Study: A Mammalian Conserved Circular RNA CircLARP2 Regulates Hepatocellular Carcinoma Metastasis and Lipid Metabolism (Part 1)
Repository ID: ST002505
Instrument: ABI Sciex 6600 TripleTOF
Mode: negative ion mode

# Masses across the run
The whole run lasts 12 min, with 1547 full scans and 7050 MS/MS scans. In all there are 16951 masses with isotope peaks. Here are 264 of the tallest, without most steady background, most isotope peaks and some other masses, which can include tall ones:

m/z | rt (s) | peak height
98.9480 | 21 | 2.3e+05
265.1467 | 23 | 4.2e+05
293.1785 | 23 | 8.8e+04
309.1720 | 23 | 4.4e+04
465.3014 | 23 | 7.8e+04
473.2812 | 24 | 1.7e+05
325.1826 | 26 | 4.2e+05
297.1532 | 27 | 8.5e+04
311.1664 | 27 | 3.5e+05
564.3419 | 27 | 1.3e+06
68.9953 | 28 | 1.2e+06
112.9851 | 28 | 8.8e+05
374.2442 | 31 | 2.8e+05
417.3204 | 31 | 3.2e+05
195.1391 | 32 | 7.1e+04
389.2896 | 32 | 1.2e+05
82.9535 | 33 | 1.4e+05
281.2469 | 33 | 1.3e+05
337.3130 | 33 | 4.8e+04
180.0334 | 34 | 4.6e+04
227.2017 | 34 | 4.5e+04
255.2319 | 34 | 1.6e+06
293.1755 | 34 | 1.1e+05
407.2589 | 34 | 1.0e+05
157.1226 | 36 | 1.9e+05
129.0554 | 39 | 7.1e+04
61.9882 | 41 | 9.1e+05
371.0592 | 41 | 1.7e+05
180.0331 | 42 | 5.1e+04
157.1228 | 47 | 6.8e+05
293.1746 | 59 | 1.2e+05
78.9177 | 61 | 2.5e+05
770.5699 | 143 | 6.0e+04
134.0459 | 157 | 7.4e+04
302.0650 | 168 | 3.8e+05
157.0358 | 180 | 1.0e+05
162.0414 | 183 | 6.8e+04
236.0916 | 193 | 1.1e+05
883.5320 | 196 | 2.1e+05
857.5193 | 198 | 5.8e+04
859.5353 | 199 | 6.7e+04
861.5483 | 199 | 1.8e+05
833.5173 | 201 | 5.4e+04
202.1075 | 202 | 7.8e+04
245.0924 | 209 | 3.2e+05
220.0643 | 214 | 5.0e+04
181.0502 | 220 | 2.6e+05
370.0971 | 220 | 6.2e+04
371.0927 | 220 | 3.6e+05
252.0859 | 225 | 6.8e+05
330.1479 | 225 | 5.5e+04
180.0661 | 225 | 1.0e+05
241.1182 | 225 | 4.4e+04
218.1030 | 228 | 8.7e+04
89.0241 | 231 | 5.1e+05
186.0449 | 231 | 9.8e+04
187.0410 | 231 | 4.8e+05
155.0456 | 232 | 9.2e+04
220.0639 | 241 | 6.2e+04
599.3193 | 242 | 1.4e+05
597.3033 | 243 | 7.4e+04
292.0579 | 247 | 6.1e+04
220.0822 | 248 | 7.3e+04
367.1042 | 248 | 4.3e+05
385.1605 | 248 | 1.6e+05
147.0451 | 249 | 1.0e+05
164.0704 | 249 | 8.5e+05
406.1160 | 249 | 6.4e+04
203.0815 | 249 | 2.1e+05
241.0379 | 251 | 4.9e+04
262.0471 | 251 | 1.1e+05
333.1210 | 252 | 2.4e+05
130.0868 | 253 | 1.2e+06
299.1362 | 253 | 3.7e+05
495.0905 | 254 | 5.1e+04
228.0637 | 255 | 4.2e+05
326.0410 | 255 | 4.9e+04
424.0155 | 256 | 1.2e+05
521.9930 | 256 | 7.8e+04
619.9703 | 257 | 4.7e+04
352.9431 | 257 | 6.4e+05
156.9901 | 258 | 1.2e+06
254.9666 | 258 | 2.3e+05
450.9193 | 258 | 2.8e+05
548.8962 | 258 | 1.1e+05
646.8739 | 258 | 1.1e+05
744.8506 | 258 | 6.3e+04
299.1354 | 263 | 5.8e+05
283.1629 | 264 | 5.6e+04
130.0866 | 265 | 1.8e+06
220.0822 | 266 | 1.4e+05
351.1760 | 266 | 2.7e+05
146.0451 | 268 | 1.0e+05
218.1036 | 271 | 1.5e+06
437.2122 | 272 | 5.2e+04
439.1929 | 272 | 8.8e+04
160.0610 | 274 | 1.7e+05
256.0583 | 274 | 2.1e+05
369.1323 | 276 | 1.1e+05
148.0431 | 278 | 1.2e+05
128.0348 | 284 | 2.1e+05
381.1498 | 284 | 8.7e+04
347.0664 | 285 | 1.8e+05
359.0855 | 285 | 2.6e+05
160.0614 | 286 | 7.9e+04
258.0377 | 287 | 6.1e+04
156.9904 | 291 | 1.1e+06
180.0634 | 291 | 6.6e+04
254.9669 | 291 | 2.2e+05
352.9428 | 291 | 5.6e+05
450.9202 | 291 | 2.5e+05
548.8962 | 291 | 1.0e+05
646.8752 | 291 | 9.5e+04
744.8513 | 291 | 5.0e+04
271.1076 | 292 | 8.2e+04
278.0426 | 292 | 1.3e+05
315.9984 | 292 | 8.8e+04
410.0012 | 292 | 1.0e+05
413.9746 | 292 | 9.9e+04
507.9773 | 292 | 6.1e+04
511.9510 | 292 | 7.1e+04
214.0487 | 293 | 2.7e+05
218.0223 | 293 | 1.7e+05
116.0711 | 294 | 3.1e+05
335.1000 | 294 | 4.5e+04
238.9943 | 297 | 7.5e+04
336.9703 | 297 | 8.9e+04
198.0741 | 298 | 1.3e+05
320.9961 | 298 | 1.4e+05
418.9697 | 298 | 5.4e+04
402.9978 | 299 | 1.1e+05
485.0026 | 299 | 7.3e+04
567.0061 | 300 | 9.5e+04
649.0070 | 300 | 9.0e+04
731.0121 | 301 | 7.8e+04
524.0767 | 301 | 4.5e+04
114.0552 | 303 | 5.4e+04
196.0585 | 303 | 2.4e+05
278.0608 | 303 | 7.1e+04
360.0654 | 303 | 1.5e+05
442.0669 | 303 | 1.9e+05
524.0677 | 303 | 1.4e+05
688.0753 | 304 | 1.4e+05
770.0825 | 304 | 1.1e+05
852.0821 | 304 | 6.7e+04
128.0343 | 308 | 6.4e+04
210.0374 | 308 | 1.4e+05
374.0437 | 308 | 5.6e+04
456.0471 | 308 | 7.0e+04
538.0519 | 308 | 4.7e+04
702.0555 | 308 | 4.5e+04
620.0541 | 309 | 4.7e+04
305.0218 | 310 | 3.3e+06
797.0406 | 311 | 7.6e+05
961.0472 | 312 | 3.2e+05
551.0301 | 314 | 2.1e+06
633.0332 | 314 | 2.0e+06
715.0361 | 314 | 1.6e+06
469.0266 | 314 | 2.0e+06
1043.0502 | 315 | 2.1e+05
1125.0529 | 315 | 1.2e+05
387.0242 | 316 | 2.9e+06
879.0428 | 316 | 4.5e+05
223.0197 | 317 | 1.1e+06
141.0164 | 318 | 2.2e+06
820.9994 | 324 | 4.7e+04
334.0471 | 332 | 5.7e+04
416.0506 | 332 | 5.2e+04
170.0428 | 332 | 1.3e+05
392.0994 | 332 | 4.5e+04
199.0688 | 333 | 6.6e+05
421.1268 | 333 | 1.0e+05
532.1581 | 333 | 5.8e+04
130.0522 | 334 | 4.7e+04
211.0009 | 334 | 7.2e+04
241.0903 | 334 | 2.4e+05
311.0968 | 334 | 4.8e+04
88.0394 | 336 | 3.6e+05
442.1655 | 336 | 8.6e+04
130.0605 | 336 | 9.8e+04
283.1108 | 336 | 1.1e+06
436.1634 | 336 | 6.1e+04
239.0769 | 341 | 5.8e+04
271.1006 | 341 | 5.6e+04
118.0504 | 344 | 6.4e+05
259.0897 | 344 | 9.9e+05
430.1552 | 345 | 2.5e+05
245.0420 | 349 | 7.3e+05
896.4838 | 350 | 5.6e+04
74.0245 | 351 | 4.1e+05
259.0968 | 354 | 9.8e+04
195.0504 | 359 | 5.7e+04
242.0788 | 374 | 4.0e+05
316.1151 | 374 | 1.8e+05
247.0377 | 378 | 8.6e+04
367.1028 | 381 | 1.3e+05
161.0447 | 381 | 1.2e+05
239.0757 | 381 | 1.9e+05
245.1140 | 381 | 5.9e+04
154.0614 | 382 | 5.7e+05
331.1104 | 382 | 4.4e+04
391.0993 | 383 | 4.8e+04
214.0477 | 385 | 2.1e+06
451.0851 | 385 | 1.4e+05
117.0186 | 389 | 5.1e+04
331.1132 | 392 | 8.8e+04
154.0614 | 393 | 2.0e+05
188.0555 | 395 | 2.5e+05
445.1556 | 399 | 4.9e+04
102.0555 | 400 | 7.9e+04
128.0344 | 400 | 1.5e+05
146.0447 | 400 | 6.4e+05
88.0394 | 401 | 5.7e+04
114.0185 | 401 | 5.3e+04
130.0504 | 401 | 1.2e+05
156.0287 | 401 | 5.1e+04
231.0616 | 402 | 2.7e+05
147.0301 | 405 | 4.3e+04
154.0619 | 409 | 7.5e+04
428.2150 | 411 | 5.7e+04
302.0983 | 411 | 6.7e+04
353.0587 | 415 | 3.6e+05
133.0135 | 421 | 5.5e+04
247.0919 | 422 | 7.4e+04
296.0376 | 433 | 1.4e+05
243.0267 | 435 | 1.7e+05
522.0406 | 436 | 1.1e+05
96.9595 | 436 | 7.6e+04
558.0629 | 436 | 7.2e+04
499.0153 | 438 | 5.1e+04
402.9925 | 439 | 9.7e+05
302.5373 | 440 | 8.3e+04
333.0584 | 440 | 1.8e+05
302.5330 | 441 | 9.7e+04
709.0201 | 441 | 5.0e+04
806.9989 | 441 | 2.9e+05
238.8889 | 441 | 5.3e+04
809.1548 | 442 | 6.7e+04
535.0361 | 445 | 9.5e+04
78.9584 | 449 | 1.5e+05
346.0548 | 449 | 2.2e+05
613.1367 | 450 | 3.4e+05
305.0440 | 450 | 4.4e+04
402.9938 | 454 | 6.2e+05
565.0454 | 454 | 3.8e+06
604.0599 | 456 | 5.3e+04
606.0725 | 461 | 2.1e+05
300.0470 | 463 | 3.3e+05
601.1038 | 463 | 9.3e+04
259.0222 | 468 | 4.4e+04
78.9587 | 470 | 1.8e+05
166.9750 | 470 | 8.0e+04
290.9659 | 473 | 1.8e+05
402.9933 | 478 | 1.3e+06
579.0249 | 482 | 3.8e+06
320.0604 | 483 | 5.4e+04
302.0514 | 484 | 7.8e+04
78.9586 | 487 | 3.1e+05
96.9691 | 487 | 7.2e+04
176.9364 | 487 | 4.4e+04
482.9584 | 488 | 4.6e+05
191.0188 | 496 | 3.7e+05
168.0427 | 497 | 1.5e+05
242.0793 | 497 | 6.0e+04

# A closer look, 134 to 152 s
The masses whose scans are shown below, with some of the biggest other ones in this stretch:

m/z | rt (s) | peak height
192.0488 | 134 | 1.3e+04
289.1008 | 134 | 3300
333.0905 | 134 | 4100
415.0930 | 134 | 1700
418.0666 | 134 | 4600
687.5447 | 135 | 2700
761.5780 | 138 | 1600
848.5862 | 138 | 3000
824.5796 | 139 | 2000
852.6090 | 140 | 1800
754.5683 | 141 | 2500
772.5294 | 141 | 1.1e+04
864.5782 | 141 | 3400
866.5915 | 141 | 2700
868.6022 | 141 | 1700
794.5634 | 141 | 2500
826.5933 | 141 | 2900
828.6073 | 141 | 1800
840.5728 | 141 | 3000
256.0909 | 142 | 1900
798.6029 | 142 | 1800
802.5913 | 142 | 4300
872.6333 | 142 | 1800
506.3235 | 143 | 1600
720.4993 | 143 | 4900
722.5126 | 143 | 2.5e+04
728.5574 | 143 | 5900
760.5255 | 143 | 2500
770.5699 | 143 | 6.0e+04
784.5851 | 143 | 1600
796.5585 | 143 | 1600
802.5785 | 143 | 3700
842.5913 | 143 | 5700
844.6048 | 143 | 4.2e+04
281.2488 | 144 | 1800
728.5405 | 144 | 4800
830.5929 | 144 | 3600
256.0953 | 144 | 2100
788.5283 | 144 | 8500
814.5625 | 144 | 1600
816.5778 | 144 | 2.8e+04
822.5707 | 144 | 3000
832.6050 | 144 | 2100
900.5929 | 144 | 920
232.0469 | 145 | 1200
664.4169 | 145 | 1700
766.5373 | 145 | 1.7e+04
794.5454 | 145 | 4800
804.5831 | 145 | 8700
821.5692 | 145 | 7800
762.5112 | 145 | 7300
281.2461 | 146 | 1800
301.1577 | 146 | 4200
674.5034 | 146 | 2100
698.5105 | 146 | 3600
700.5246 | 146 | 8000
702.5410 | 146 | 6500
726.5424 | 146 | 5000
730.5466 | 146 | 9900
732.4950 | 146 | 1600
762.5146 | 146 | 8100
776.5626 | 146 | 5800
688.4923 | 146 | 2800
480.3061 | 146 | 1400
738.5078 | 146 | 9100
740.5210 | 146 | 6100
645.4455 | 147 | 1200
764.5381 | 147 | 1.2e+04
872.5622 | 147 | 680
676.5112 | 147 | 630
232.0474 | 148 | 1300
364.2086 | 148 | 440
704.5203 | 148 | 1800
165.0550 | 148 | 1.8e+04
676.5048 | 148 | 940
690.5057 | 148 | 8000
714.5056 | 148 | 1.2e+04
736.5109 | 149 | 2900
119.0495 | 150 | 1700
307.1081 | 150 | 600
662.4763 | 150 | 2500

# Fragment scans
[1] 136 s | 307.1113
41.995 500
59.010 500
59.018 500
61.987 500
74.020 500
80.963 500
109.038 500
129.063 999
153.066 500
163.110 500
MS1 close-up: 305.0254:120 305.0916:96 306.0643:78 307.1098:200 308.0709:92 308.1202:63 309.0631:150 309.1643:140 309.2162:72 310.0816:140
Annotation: Composition C15H19N2O3S-; not identified further. This ion alone may not settle the call.

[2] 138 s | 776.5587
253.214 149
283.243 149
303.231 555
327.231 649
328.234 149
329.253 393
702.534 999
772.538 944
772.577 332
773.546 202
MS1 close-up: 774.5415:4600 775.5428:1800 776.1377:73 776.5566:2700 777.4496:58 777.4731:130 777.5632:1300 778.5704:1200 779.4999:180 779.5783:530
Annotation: Ion formula probably C45H79NO7P-.

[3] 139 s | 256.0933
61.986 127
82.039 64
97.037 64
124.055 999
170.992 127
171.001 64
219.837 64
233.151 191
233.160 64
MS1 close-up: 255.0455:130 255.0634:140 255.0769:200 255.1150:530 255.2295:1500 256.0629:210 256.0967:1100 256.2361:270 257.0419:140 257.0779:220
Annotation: Ion formula probably C10H14N3O5-. Some main peaks are unassigned, so the spectrum may be mixed.

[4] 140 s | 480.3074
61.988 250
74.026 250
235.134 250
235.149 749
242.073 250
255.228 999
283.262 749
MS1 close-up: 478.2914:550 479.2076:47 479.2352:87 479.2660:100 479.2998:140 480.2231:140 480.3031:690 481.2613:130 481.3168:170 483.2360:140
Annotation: Ion formula probably C23H47NO7P-.
Assigned peaks:
  235.134 C14H19O3-
  283.262 C18H35O2-

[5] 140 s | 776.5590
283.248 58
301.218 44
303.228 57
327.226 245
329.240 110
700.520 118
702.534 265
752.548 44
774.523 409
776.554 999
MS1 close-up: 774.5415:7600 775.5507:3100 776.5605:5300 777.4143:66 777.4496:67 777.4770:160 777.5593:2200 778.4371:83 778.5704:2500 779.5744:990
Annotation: Ion formula probably C45H79NO7P-. This spectrum alone may not be enough to confirm it.

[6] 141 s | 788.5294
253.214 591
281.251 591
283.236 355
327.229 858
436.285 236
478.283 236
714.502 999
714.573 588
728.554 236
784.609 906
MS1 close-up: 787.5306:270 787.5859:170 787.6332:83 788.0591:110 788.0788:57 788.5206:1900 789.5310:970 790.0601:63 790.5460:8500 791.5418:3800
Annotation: Ion formula probably C45H75NO8P-. A better scan would help confirm this.

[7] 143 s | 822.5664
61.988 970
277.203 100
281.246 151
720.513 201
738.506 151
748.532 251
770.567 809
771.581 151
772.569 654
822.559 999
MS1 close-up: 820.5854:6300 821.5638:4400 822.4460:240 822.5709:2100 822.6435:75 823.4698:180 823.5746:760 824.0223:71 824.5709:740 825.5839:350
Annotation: Ion formula probably C46H81NO9P-. This ion alone may not settle the call.

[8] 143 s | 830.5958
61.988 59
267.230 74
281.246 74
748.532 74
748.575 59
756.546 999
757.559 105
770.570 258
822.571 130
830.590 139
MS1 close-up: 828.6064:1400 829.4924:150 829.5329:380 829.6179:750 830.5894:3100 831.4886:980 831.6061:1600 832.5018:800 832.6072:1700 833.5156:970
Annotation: Ion formula probably C45H85NO10P-. Some main peaks are unassigned, so the spectrum may be mixed.

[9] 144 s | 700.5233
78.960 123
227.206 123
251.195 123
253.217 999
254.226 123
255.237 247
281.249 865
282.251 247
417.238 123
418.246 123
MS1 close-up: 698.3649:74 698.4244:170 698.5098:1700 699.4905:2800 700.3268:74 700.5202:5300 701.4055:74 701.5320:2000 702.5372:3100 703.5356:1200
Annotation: Appears at about the same time as scan 5, whose fragments include this mass, so it may be a piece broken off in the ion source. Without that clue: Ion C39H75NO7P-, likely [M-H]- of C39H76NO7P; structure open. A better scan would help confirm this.
Assigned peaks:
  78.960 O3P-
  253.217 C16H29O2-
  281.249 C18H33O2-
  417.238 C21H38O6P-

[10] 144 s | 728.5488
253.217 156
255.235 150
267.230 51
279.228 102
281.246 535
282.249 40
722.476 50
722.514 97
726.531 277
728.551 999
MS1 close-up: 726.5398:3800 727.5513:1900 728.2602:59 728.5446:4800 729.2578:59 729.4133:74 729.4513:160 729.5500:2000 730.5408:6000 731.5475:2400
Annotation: Probably PE O-36:3, C41H78NO7P, as [M-H]-. The selected precursor is its M+2 isotope peak.

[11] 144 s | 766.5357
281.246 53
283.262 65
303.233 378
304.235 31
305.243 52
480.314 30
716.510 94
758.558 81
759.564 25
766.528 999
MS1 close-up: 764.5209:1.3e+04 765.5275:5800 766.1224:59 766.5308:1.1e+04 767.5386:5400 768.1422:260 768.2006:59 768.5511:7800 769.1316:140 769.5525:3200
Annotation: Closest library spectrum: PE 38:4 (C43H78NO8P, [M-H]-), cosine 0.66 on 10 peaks; too weak to name it.

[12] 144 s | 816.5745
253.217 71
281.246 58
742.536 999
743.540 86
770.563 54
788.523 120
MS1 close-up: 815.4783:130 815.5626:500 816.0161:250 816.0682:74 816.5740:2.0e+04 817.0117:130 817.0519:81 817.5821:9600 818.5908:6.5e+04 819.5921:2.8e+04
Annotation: Composition C44H83NO10P-; not identified further.
Assigned peaks:
  253.217 C16H29O2-
  281.246 C18H33O2-
  742.536 C41H77NO8P-
  770.563 C43H81NO8P-

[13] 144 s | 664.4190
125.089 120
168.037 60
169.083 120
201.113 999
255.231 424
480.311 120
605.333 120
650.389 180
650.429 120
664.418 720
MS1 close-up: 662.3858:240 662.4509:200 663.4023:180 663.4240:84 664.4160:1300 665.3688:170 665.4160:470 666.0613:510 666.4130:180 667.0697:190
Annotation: A weak lead: PC 25:1;O2, C33H64NO10P, [M-H]-.
Assigned peaks:
  201.113 C10H17O4-
  255.231 C16H31O2-
  480.311 C23H47NO7P-
  664.418 precursor

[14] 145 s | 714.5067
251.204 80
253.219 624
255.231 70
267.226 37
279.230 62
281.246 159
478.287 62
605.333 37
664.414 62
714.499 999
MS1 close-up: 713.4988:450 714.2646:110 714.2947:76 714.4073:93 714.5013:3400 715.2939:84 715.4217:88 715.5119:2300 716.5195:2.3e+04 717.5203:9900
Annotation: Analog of PE 33:1; mass difference +12.0000, +C. (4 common, 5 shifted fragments) That gives C39H74NO8P ([M-H]-). Treat the relationship as a lead only.
Assigned peaks:
  253.219 C16H29O2-
  255.231 C16H31O2-
  279.230 C18H31O2-
  281.246 C18H33O2-

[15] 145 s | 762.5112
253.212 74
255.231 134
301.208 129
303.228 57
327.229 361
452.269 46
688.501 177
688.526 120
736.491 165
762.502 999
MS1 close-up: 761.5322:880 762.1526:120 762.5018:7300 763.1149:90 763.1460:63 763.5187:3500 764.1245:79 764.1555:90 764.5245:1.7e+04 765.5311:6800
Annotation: Probably PE 36:3, C41H76NO8P, as [M+Na-2H]-. This ion alone may not settle the call.
Assigned peaks:
  255.231 C16H31O2-
  303.228 C18H32NaO2-
  688.501 C39H72NNaO5P-
  762.502 precursor

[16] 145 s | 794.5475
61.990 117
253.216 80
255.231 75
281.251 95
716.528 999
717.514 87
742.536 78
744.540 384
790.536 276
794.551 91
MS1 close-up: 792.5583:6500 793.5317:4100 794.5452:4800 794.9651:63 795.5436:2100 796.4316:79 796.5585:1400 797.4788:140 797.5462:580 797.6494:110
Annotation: Ion formula probably C42H82ClNO8P-. This ion alone may not settle the call.
Assigned peaks:
  253.216 C16H29O2-
  255.231 C16H31O2-
  281.251 C18H33O2-
  717.514 C37H79ClO8P-
  794.551 precursor

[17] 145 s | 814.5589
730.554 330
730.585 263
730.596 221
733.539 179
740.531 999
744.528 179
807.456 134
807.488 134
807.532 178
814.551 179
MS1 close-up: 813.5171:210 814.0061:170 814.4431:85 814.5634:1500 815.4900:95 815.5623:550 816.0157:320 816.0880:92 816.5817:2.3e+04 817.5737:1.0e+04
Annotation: Ion formula probably C44H81NO10P-.

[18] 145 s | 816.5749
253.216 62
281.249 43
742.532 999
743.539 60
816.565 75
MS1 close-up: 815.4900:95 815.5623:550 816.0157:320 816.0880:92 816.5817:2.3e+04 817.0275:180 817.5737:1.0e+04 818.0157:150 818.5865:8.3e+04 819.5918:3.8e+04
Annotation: Composition C44H83NO10P-; not identified further. Likely class: Glycerophospholipids.
Assigned peaks:
  253.216 C16H29O2-
  281.249 C18H33O2-
  742.532 C41H77NO8P-

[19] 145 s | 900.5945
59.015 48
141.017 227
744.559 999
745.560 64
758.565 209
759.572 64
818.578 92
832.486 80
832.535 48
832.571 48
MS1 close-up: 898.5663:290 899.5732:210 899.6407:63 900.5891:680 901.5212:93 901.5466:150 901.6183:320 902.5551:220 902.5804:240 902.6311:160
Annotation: Composition C48H87NO12P-; not identified further. This ion alone may not settle the call.

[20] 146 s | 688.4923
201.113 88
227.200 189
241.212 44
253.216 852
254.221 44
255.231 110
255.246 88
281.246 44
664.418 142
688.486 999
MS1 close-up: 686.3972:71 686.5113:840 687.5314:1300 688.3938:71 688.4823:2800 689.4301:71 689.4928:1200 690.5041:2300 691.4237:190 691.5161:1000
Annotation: Ion C37H71NO8P-, likely [M-H]- of C37H72NO8P; structure open.
Assigned peaks:
  201.113 C10H17O4-
  227.200 C14H27O2-
  253.216 C16H29O2-
  255.231 C16H31O2-
  281.246 C18H33O2-
  688.486 precursor

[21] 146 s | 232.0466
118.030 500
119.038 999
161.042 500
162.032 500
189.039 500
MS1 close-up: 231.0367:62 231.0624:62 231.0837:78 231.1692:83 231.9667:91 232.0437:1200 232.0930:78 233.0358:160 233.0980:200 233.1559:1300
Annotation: Ion formula probably C9H6N5O3-. A better scan would help confirm this.
Assigned peaks:
  118.030 C7H4NO-
  162.032 C7H4N3O2-
Candidates for C9H7N5O3 [M-H]-, with the chance of each:
  N-carbamoyl-2-oxo-1H-pyrido[3,4-b]pyrazine-3-carboxamide, NC(=O)NC(=O)c1nc2cnccc2[nH]c1=O 0.15
  none of these 0.85

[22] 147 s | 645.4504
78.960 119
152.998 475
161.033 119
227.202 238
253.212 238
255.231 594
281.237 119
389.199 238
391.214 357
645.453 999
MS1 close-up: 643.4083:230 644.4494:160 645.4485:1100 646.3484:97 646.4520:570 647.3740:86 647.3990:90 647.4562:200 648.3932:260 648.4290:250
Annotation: Composition C35H66O8P-; not identified further. A better scan would help confirm this.

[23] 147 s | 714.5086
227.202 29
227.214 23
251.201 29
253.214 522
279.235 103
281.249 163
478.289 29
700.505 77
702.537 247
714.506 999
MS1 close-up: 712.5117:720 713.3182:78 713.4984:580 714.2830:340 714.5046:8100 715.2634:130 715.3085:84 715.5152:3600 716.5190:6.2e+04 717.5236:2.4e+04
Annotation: Composition C39H73NO8P-; not identified further. A better scan would help confirm this.

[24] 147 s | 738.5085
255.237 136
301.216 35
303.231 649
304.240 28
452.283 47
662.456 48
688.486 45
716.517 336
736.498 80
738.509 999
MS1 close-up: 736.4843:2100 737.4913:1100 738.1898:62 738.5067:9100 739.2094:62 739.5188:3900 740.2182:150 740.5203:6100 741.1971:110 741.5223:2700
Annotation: Ion C41H73NO8P-, likely [M-H]- of C41H74NO8P; structure open.
Assigned peaks:
  301.216 C20H29O2-
  303.231 C20H31O2-
  662.456 C38H65NO6P-
  738.509 precursor

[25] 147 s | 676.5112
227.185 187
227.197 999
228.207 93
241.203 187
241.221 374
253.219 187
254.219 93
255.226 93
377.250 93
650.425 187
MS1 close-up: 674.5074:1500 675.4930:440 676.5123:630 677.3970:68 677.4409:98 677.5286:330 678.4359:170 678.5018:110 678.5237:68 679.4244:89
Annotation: Ion formula probably C40H71NO5P-. This ion alone may not settle the call.

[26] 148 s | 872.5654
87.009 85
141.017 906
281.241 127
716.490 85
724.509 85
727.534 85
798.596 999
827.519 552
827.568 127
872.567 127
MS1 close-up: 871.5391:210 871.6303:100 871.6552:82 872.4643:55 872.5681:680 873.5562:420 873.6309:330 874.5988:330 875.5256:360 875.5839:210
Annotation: Comes out with scan 16, and the two masses fit one molecule, C42H82NO8P, as [M+Cl]- there and [M+CF3COO]- here. So this ion is probably C44H82F3NO10P-.

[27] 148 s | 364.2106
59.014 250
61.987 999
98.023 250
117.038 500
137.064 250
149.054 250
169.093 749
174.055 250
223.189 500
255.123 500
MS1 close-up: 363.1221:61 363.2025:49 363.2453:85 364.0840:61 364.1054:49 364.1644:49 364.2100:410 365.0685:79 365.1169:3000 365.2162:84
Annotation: Ion formula probably C20H30NO5-.

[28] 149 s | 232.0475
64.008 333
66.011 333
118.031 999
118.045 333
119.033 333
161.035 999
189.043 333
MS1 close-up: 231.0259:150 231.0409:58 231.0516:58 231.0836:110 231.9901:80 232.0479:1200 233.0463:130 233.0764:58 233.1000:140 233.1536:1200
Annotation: Ion formula probably C9H6N5O3-. A better scan would help confirm this.
Assigned peaks:
  118.031 C7H4NO-
  161.035 C8H5N2O2-
  189.043 C8H5N4O2-

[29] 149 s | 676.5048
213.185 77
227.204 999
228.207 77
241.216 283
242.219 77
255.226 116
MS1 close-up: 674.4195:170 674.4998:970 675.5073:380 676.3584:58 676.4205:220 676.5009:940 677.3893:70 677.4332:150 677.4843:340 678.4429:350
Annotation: Ion formula probably C40H71NO5P-. This ion alone may not settle the call.

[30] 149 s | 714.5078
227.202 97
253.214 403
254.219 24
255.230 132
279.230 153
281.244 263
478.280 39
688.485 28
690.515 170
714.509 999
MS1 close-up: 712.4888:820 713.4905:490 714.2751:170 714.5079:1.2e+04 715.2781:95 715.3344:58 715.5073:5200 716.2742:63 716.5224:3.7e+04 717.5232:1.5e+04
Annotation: Composition C39H73NO8P-; not identified further. A better scan would help confirm this.

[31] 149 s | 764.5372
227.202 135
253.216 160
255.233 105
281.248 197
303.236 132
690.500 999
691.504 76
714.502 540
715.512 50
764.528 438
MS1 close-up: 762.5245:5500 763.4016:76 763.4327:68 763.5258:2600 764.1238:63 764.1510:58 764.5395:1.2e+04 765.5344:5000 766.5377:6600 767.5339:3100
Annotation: Ion formula probably C41H80ClNO7P-. This ion alone may not settle the call.
Assigned peaks:
  227.202 C14H27O2-
  253.216 C16H29O2-
  255.233 C16H31O2-
  281.248 C18H33O2-
  303.236 C20H31O2-
  690.500 C38H74ClNO5P-
  764.528 precursor

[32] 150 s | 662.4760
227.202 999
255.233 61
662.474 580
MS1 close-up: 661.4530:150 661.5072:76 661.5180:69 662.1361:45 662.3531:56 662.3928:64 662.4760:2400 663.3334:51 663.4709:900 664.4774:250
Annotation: Ion C35H69NO8P-, likely [M-H]- of C35H70NO8P; structure open.
Assigned peaks:
  227.202 C14H27O2-
  255.233 C16H31O2-
  662.474 precursor

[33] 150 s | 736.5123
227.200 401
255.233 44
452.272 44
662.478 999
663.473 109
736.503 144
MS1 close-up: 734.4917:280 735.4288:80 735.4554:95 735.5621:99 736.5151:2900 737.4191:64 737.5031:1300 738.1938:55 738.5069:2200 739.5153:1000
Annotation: PC 14:0_14:0, C36H72NO8P, [M+CH3COO]-; phosphatidylcholine by its class-specific fragments.
Assigned peaks:
  227.200 C14H27O2-
  255.233 C16H31O2-
  662.478 C35H69NO8P-

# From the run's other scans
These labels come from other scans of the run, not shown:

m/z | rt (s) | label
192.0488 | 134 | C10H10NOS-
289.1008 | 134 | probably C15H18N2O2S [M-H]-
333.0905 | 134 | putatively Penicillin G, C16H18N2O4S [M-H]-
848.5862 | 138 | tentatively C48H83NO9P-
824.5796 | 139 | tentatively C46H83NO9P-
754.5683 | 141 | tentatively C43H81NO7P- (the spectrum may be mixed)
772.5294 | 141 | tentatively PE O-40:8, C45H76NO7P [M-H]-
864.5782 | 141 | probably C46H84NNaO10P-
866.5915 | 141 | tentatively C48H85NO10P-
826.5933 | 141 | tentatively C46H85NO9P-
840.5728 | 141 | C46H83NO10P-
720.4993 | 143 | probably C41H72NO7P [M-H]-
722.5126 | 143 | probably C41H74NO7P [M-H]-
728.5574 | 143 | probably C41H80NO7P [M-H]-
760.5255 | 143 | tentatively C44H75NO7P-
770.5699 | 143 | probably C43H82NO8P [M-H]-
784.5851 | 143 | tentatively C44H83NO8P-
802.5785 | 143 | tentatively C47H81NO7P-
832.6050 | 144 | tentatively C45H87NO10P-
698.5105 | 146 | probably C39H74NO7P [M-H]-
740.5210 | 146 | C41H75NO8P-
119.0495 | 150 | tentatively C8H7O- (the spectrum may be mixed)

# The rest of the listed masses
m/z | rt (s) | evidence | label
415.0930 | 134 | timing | probably [M-H+CH3COONa]- of the molecule that gives 333.0905 (putatively Penicillin G)
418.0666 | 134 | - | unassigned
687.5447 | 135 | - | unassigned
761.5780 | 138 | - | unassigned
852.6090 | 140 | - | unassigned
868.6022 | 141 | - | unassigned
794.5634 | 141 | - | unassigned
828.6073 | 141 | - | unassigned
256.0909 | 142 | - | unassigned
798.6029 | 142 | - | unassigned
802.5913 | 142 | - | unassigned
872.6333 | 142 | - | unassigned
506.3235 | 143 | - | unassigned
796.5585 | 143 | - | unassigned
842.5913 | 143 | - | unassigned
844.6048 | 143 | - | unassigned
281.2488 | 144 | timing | probably an in-source fragment of the molecule that gives 700.5246 (C39H76NO7P)
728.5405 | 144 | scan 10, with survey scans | probably an isotope peak of 726.5424
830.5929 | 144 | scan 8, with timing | probably [M+CH3COO]- of the molecule that gives 770.5699 (C43H82NO8P)
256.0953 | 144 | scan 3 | tentatively C10H14N3O5- (the spectrum may be mixed)
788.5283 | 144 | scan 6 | tentatively C45H75NO8P-
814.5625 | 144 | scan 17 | tentatively C44H81NO10P-
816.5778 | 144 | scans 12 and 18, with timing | probably [M+HCOO]- of the molecule that gives 770.5699 (C43H82NO8P)
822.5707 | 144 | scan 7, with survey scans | probably an isotope peak of 821.5692, and not the ion that its scan alone suggests
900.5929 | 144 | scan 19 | probably C48H87NO12P-
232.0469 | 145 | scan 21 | tentatively C9H6N5O3-
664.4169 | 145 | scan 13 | tentatively PC 25:1;O2, C33H64NO10P [M-H]-
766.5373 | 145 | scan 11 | unassigned
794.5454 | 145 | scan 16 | tentatively C42H82ClNO8P-, which with 821.5692 and 872.5622 fits [M+Cl]- of C42H82NO8P
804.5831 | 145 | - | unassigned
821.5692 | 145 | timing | probably [M+NO3]- of the molecule that gives 794.5454 (tentatively C42H82NO8P)
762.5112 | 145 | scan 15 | likely PE 36:3, C41H76NO8P [M+Na-2H]-
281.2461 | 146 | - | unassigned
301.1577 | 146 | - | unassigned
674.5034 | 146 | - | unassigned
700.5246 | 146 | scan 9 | probably C39H76NO7P [M-H]-
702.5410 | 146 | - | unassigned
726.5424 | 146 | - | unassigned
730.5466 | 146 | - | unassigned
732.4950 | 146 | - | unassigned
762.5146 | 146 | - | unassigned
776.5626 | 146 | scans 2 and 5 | tentatively C45H79NO7P-
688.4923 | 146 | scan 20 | probably C37H72NO8P [M-H]-
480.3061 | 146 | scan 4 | tentatively C23H47NO7P-
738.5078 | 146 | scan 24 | probably C41H74NO8P [M-H]-
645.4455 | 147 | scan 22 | probably C35H66O8P-
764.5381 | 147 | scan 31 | tentatively C41H80ClNO7P-
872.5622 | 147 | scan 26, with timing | probably [M+CF3COO]- of the molecule that gives 794.5454 (tentatively C42H82NO8P)
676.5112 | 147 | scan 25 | tentatively C40H71NO5P-
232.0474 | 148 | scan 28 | tentatively C9H6N5O3-
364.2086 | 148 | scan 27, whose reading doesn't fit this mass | unassigned
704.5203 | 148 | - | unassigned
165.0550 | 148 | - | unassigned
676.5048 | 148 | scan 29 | tentatively C40H71NO5P-
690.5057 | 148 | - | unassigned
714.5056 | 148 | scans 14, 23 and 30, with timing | C39H73NO8P-, probably an in-source fragment of the molecule that gives 764.5381 (tentatively C41H80ClNO7P-)
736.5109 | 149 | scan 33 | PC 14:0_14:0, C36H72NO8P [M+CH3COO]-
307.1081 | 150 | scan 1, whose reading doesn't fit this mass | unassigned
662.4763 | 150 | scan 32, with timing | C35H69NO8P-, probably an in-source fragment of the molecule that gives 736.5109 (PC 14:0_14:0)

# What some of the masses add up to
- At 134 s, 2 masses probably come from one molecule, putatively Penicillin G (C16H18N2O4S): 333.0905 [M-H]- and 415.0930 [M-H+CH3COONa]-.
- At 143 s, 3 masses probably come from one molecule, C43H82NO8P: 770.5699 [M-H]-, 816.5778 [M+HCOO]- and 830.5929 [M+CH3COO]-.
- At 145 s, 3 masses probably come from one molecule, C42H82NO8P: 794.5454 [M+Cl]-, 821.5692 [M+NO3]- and 872.5622 [M+CF3COO]-.
- At 146 s, 2 masses probably come from one molecule, C39H76NO7P: 700.5246 [M-H]- and 281.2488 fragment.
- At 149 s, 2 masses probably come from one molecule, PC 14:0_14:0 (C36H72NO8P): 736.5109 [M+CH3COO]- and 662.4763 fragment.